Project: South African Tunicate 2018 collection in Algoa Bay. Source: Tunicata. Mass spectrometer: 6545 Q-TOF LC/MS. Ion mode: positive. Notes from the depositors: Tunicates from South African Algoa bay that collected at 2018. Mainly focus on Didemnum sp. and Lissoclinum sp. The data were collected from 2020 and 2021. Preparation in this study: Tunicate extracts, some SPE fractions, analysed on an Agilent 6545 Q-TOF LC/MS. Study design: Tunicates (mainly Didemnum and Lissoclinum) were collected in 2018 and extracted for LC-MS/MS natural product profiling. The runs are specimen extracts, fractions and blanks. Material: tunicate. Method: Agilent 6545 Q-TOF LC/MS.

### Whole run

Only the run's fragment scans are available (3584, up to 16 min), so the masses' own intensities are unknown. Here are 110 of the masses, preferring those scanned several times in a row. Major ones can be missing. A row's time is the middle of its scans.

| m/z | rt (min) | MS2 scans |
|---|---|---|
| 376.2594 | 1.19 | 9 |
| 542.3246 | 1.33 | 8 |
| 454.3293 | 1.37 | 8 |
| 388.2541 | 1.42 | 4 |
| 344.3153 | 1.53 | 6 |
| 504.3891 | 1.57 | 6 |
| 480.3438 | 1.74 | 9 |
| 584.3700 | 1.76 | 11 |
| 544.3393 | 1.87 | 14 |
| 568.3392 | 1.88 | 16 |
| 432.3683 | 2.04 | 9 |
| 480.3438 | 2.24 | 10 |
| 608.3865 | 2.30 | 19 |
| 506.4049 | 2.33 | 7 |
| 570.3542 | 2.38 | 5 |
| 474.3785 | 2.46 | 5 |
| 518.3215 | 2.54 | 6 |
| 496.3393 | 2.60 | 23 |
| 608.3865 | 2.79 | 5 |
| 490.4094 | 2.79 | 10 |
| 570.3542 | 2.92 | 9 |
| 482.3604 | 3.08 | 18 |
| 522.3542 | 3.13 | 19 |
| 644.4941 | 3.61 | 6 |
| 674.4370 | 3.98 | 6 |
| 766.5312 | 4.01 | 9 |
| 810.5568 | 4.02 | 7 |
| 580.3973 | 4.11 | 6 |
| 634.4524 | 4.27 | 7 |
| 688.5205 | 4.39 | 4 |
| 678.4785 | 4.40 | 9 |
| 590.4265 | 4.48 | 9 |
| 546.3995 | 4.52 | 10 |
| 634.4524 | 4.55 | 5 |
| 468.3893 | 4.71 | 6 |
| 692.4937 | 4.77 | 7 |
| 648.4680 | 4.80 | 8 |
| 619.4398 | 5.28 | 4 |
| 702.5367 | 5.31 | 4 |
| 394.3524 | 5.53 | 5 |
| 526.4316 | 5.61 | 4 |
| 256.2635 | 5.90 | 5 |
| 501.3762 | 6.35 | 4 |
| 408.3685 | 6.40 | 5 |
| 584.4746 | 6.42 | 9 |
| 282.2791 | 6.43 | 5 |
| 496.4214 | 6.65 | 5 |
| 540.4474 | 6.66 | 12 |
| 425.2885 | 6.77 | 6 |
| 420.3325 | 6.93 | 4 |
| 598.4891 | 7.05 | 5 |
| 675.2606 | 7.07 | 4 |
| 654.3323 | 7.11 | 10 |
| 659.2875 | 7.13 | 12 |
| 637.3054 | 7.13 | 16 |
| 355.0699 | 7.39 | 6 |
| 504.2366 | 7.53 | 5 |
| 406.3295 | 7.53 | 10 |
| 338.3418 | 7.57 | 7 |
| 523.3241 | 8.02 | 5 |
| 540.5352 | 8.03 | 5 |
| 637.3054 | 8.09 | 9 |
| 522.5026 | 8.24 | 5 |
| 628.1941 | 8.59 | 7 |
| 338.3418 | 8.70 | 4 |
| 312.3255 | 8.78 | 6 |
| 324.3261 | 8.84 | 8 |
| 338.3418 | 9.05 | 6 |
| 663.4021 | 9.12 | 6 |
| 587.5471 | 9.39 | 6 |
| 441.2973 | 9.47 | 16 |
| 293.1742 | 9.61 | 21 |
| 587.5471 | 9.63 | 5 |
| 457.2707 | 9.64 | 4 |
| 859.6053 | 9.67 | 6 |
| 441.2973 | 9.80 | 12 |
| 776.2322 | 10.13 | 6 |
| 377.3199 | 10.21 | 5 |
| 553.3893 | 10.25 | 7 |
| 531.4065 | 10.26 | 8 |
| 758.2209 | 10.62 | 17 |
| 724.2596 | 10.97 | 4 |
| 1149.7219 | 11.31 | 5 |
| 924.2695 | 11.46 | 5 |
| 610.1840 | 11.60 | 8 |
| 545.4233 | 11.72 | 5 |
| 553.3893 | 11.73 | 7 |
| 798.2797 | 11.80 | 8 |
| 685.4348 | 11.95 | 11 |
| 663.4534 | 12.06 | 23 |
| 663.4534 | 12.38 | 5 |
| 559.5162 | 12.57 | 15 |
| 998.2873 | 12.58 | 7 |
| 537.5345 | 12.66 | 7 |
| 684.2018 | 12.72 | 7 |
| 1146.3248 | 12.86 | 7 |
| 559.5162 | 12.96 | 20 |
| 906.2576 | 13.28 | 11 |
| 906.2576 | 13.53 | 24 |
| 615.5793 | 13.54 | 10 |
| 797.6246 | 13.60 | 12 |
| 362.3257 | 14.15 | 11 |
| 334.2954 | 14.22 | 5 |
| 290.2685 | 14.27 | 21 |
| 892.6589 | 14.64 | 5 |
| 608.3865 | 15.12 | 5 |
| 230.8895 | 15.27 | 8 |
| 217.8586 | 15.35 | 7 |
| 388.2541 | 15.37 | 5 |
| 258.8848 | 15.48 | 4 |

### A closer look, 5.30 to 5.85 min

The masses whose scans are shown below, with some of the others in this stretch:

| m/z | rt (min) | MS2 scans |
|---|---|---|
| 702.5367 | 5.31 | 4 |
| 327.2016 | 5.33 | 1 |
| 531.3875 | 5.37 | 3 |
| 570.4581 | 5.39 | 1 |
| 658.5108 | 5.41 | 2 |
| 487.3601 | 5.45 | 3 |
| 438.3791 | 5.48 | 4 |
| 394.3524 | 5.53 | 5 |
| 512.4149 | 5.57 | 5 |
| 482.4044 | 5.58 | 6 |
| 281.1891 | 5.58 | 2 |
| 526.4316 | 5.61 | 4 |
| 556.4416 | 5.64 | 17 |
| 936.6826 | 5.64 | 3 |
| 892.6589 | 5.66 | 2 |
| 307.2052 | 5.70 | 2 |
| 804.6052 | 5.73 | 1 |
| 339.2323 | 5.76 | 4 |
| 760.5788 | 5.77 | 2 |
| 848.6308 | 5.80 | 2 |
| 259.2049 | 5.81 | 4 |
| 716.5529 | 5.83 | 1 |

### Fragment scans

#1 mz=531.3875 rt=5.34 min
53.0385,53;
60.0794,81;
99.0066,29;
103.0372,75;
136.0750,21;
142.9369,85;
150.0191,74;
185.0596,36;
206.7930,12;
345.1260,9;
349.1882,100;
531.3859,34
Best ion formula, uncertain: C27H56NaO8+. This ion alone may not settle the call. Much of the strong signal is not assigned to this ion.

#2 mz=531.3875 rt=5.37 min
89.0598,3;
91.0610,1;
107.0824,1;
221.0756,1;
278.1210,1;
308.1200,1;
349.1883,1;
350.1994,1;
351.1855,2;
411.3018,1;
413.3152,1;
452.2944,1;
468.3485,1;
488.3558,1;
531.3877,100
Best ion formula, uncertain: C27H56NaO8+. This ion alone may not settle the call.

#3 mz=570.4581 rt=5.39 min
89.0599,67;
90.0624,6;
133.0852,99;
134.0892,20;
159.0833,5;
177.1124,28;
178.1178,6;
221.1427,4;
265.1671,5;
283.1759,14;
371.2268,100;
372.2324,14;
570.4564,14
Likely formula C29H60O9 ([M+NH4]+, ion C29H64NO9+).
Possible structures for C29H60O9 [M+NH4]+ (probability): CCCCCCCCCCCC(C)OCCOCCOCCOCCOCCOCCOCCOCCO 26%; CCCCCCCCCCCCCOCCOCCOCCOCCOCCOCCOCCOCCO 14%; CCCCCCCCCCC(CC)OCCOCCOCCOCCOCCOCCOCCOCCO (in silico) 4%; CCCCCCC(CCCCCC)OCCOCCOCCOCCOCCOCCOCCOCCO (in silico) 3%; not listed 53%
Peaks: 570.4564: C29H64NO9+ (precursor); 371.2268: C16H35O9+; 283.1759: C12H27O7+; 177.1124: C8H17O4+; 133.0852: C6H13O3+; 89.0599: C4H9O2+

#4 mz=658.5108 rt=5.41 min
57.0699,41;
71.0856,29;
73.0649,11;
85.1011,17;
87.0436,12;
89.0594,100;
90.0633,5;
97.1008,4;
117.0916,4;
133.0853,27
Tentatively C13-Alcohol-10-ethoxylate, CCCCCCCCCCCCCOCCOCCOCCOCCOCCOCCOCCOCCOCCOCCO or a related isomer (C33H68O11, [M+NH4]+). Class: Organooxygen compounds.
Possible structures for C33H68O11 [M+NH4]+ (probability): C13-Alcohol-10-ethoxylate, CCCCCCCCCCCCCOCCOCCOCCOCCOCCOCCOCCOCCOCCOCCO 38%; CC(C)CCCCCCCCCCOCCOCCOCCOCCOCCOCCOCCOCCOCCOCCO 4%; not listed 58%
Peaks: 133.0853: C6H13O3+; 117.0916: C6H13O2+; 97.1008: C7H13+; 89.0594: C4H9O2+; 87.0436: C4H7O2+; 85.1011: C6H13+; 73.0649: C4H9O+; 71.0856: C5H11+; 57.0699: C4H9+

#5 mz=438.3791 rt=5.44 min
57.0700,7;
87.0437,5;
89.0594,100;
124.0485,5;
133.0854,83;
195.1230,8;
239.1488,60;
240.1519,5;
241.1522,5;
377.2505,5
Likely formula C23H48O6 ([M+NH4]+, ion C23H52NO6+). Class: Organooxygen compounds.
Possible structures for C23H48O6 [M+NH4]+ (probability): 2-[2-[2-[2-(2-tridecoxyethoxy)ethoxy]ethoxy]ethoxy]ethanol, CCCCCCCCCCCCCOCCOCCOCCOCCOCCO 13%; CCCCCCCCCCCC(C)OCCOCCOCCOCCOCCO (in silico) 8%; CCCCCCCC(CCCCC)OCCOCCOCCOCCOCCO 3%; not listed 76%
Peaks: 239.1488: C10H23O6+; 195.1230: C8H19O5+; 87.0437: C4H7O2+; 57.0700: C4H9+

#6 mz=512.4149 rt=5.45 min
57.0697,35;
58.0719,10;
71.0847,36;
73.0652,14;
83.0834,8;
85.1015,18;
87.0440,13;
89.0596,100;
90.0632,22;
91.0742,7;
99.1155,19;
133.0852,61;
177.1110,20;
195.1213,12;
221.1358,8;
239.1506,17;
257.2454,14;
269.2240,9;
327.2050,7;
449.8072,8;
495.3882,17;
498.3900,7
Tentatively Dodecylheptaglycol, CCCCCCCCCCCCOCCOCCOCCOCCOCCOCCOCCO or a related isomer (C26H54O8, [M+NH4]+). Class: Organooxygen compounds.
Peaks: 495.3882: C26H55O8+ (loss of NH3); 239.1506: C13H21NO3+•; 133.0852: C6H13O3+; 89.0596: C4H9O2+; 87.0440: C4H7O2+; 85.1015: C6H13+; 73.0652: C4H9O+; 71.0847: C5H11+; 57.0697: C4H9+

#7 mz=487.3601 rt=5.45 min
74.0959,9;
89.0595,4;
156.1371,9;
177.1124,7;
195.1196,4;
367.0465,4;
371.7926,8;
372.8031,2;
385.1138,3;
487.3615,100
Ion formula C25H52NaO7+; adduct and structure open. This ion alone may not settle the call.

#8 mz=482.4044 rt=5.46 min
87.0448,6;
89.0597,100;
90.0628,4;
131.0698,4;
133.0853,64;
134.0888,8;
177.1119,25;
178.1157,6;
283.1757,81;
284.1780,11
Likely formula C25H52O7 ([M+NH4]+, ion C25H56NO7+). Class: Organooxygen compounds.
Possible structures for C25H52O7 [M+NH4]+ (probability): CCCCCCCCCCCCCOCCOCCOCCOCCOCCOCCO 27%; CCCCCCCCCCCC(C)OCCOCCOCCOCCOCCOCCO (in silico) 8%; not listed 65%
Peaks: 283.1757: C12H27O7+; 131.0698: C6H11O3+; 87.0448: C4H7O2+

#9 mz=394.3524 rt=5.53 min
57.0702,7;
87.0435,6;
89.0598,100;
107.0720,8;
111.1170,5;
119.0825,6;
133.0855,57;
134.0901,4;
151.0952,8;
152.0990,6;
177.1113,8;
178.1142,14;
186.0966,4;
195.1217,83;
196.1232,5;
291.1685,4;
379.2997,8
Likely formula C21H44O5 ([M+NH4]+, ion C21H48NO5+). Class: Organooxygen compounds.
Possible structures for C21H44O5 [M+NH4]+ (probability): 2-[2-[2-(2-tridecoxyethoxy)ethoxy]ethoxy]ethanol, CCCCCCCCCCCCCOCCOCCOCCOCCO 13%; 2-[2-[2-(2-tridecan-7-yloxyethoxy)ethoxy]ethoxy]ethanol, CCCCCCC(CCCCCC)OCCOCCOCCOCCO 6%; CCCCCCCCCCCC(C)OCCOCCOCCOCCO (in silico) 4%; not listed 77%
Peaks: 195.1217: C8H19O5+; 111.1170: C8H15+; 87.0435: C4H7O2+; 57.0702: C4H9+

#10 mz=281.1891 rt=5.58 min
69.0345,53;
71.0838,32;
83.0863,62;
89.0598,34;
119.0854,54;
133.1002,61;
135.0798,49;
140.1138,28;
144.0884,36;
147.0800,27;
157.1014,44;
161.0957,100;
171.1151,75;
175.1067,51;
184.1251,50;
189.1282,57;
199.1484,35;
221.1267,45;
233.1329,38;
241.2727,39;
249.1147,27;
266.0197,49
Best ion formula, uncertain: C20H25O+.

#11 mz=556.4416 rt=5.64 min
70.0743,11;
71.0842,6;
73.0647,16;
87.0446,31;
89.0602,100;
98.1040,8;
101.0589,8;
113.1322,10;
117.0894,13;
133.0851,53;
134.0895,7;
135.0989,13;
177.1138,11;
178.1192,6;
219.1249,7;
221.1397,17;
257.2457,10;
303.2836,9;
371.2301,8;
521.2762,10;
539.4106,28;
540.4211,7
Likely formula C28H58O9 ([M+NH4]+, ion C28H62NO9+). Class: Organooxygen compounds.
Possible structures for C28H58O9 [M+NH4]+ (probability): Octaethylene glycol monododecyl ether, CCCCCCCCCCCCOCCOCCOCCOCCOCCOCCOCCOCCO 50%; not listed 50%
Peaks: 221.1397: C13H19NO2+•; 177.1138: C11H15NO+•; 133.0851: C6H13O3+; 113.1322: C8H17+; 101.0589: C5H9O2+; 89.0602: C4H9O2+; 87.0446: C4H7O2+; 73.0647: C4H9O+

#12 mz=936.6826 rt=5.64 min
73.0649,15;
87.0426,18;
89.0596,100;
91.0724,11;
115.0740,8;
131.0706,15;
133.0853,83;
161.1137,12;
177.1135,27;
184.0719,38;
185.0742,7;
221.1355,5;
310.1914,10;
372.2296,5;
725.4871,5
Low-mass fragments fit 131.0706 C6H11O3+, 89.0596 C4H9O2+, 73.0649 C4H9O+.

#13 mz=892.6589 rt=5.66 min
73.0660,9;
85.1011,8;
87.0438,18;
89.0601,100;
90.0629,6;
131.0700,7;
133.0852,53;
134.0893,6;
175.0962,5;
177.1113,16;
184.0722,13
Tentatively CCCCCCCCCCCCCCOCCOCCOCCOCCOCCOCCOCCOCCOCCOCCOCCOCCOCCOCCOCCO or a related isomer (C44H90O16, [M+NH4]+).
Possible structures for C44H90O16 [M+NH4]+ (probability): CCCCCCCCCCCCCCOCCOCCOCCOCCOCCOCCOCCOCCOCCOCCOCCOCCOCCOCCOCCO 33%; not listed 67%
Peaks: 177.1113: C8H17O4+; 175.0962: C8H15O4+; 133.0852: C6H13O3+; 131.0700: C6H11O3+; 89.0601: C4H9O2+; 87.0438: C4H7O2+; 85.1011: C6H13+

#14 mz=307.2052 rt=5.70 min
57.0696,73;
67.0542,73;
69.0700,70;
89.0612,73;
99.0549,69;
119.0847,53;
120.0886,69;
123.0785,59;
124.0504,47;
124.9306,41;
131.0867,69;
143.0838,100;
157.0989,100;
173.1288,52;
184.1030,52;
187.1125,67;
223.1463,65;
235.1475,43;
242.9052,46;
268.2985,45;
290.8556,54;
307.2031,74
Low-mass fragments fit 119.0847 C9H11+, 99.0549 C4H7N2O+, 69.0700 C5H9+, 67.0542 C5H7+, 57.0696 C4H9+.

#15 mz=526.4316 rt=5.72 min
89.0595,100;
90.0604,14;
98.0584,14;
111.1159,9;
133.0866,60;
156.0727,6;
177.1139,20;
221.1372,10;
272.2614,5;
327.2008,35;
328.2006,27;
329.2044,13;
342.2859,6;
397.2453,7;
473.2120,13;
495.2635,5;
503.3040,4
Ion formula C27H60NO8+; adduct and structure open. Class: Organooxygen compounds.
Peaks: 327.2008: C14H31O8+; 111.1159: C8H15+

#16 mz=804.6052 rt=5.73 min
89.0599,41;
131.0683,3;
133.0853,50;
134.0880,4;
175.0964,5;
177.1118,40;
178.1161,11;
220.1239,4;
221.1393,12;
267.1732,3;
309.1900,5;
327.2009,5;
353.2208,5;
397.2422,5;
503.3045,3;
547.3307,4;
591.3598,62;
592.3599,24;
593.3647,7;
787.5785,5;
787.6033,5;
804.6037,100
Best ion formula, uncertain: C40H86NO14+.
Possible structures for C40H82O14 [M+NH4]+ (probability): CCCCCCCCCCCCCCOCCOCCOCCOCCOCCOCCOCCOCCOCCOCCOCCOCCOCCO 42%; not listed 58%
Peaks: 804.6037: C40H86NO14+ (precursor); 787.5785: C40H83O14+ (loss of NH3); 591.3598: C26H55O14+; 547.3307: C24H51O13+; 503.3045: C22H47O12+; 397.2422: C18H37O9+; 327.2009: C14H31O8+; 309.1900: C14H29O7+; 267.1732: C19H23O+; 221.1393: C10H21O5+; 177.1118: C8H17O4+; 175.0964: C8H15O4+; 133.0853: C6H13O3+; 89.0599: C4H9O2+

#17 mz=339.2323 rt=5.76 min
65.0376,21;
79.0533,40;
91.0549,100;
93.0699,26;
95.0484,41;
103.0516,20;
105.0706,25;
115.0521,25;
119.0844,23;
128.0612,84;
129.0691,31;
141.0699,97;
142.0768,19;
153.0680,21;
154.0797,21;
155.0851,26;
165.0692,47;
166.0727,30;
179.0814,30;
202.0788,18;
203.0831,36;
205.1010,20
Best ion formula, uncertain: C23H31O2+.
Peaks: 165.0692: C13H9+; 155.0851: C12H11+; 142.0768: C11H10+•; 141.0699: C11H9+; 129.0691: C10H9+; 128.0612: C10H8+•; 105.0706: C8H9+; 95.0484: C6H7O+; 93.0699: C7H9+; 91.0549: C7H7+; 79.0533: C6H7+; 65.0376: C5H5+

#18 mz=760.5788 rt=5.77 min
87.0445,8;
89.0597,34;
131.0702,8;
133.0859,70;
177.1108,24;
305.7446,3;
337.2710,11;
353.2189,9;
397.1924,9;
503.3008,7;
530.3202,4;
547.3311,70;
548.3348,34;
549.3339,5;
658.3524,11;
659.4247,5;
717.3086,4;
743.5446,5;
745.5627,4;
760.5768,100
Likely formula C38H78O13 ([M+NH4]+, ion C38H82NO13+). Class: Organooxygen compounds. A better scan would help confirm this.
Possible structures for C38H78O13 [M+NH4]+ (probability): CCCCCCCCCCCCCCOCCOCCOCCOCCOCCOCCOCCOCCOCCOCCOCCOCCO 26%; not listed 74%
Peaks: 760.5768: C38H82NO13+ (precursor); 547.3311: C24H51O13+; 353.2189: C19H31NO5+•; 133.0859: C6H13O3+; 131.0702: C6H11O3+; 89.0597: C4H9O2+; 87.0445: C4H7O2+

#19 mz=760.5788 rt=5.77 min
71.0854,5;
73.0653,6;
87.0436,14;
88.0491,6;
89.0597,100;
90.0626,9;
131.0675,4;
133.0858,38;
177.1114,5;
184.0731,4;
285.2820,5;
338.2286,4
Tentatively CCCCCCCCCCCCCCOCCOCCOCCOCCOCCOCCOCCOCCOCCOCCOCCOCCO or a related isomer (C38H78O13, [M+NH4]+). Class: Organooxygen compounds.
Peaks: 177.1114: C8H17O4+; 133.0858: C6H13O3+; 89.0597: C4H9O2+; 87.0436: C4H7O2+; 73.0653: C4H9O+; 71.0854: C5H11+

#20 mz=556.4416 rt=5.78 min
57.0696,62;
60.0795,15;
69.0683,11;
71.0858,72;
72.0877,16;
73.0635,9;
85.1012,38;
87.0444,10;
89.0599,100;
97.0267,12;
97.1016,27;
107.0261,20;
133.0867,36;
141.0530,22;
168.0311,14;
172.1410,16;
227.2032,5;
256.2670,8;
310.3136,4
Likely Octaethylene glycol monododecyl ether, CCCCCCCCCCCCOCCOCCOCCOCCOCCOCCOCCOCCO or a close isomer (C28H58O9, [M+NH4]+).
Peaks: 133.0867: C6H13O3+; 97.1016: C7H13+; 89.0599: C4H9O2+; 87.0444: C4H7O2+; 85.1012: C6H13+; 71.0858: C5H11+; 57.0696: C4H9+

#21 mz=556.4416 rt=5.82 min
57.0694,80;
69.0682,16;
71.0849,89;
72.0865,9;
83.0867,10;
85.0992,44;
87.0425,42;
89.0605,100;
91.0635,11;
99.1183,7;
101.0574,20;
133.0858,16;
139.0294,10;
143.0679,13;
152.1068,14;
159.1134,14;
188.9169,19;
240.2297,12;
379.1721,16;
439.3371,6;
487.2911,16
Likely formula C28H58O9 ([M+NH4]+, ion C28H62NO9+). A better scan would help confirm this.
Possible structures for C28H58O9 [M+NH4]+ (probability): Octaethylene glycol monododecyl ether, CCCCCCCCCCCCOCCOCCOCCOCCOCCOCCOCCOCCO 45%; not listed 55%
Peaks: 152.1068: C9H14NO+; 133.0858: C6H13O3+; 89.0605: C4H9O2+; 71.0849: C5H11+; 57.0694: C4H9+

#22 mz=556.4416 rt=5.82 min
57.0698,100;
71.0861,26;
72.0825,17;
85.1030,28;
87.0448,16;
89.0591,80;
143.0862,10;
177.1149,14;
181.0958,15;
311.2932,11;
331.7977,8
Likely Octaethylene glycol monododecyl ether, CCCCCCCCCCCCOCCOCCOCCOCCOCCOCCOCCOCCO or a close isomer (C28H58O9, [M+NH4]+).
Peaks: 177.1149: C11H15NO+•; 143.0862: C11H11+; 89.0591: C4H9O2+; 87.0448: C4H7O2+; 71.0861: C5H11+; 57.0698: C4H9+

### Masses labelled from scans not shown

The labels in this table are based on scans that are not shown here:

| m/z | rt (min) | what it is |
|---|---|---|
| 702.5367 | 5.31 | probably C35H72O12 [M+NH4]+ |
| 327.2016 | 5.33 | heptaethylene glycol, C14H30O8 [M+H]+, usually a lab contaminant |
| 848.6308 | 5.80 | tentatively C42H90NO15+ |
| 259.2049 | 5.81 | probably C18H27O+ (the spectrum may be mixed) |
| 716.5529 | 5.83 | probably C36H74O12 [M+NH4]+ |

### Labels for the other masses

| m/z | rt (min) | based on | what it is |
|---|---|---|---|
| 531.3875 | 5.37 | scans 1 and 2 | tentatively C27H56NaO8+ (the spectrum may be mixed), in a PEG-type series, so probably a contaminant |
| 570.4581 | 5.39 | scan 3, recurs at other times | probably C29H60O9 [M+NH4]+ (perhaps background, or a peak's tail) |
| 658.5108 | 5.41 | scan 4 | tentatively C13-Alcohol-10-ethoxylate or an isomer, C33H68O11 [M+NH4]+, usually a lab contaminant |
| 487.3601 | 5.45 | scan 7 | probably C25H52NaO7+, in a PEG-type series, so probably a contaminant |
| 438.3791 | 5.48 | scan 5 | probably C23H48O6 [M+NH4]+ |
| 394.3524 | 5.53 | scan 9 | probably C21H44O5 [M+NH4]+ |
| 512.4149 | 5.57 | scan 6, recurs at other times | tentatively Dodecylheptaglycol or an isomer, C26H54O8 [M+NH4]+, usually a lab contaminant (perhaps background, or a peak's tail) |
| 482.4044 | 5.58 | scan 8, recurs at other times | probably C25H52O7 [M+NH4]+ (perhaps background, or a peak's tail) |
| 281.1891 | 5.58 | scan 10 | tentatively C20H25O+ |
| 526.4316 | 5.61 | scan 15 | C27H60NO8+ |
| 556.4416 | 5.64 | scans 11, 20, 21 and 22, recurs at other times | likely Octaethylene glycol monododecyl ether or an isomer, C28H58O9 [M+NH4]+, usually a lab contaminant (perhaps background, or a peak's tail) |
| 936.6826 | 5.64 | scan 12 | unknown |
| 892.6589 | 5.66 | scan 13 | tentatively CCCCCCCCCCCCCCOCCOCCOCCOCCOCCOCCOCCOCCOCCOCCOCCOCCOCCOCCOCCO or an isomer, C44H90O16 [M+NH4]+, usually a lab contaminant |
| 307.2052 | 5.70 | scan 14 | unknown |
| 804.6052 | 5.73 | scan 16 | tentatively C40H86NO14+ |
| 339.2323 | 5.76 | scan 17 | tentatively C23H31O2+ |
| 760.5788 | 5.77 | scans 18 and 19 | tentatively CCCCCCCCCCCCCCOCCOCCOCCOCCOCCOCCOCCOCCOCCOCCOCCOCCO or an isomer, C38H78O13 [M+NH4]+, usually a lab contaminant |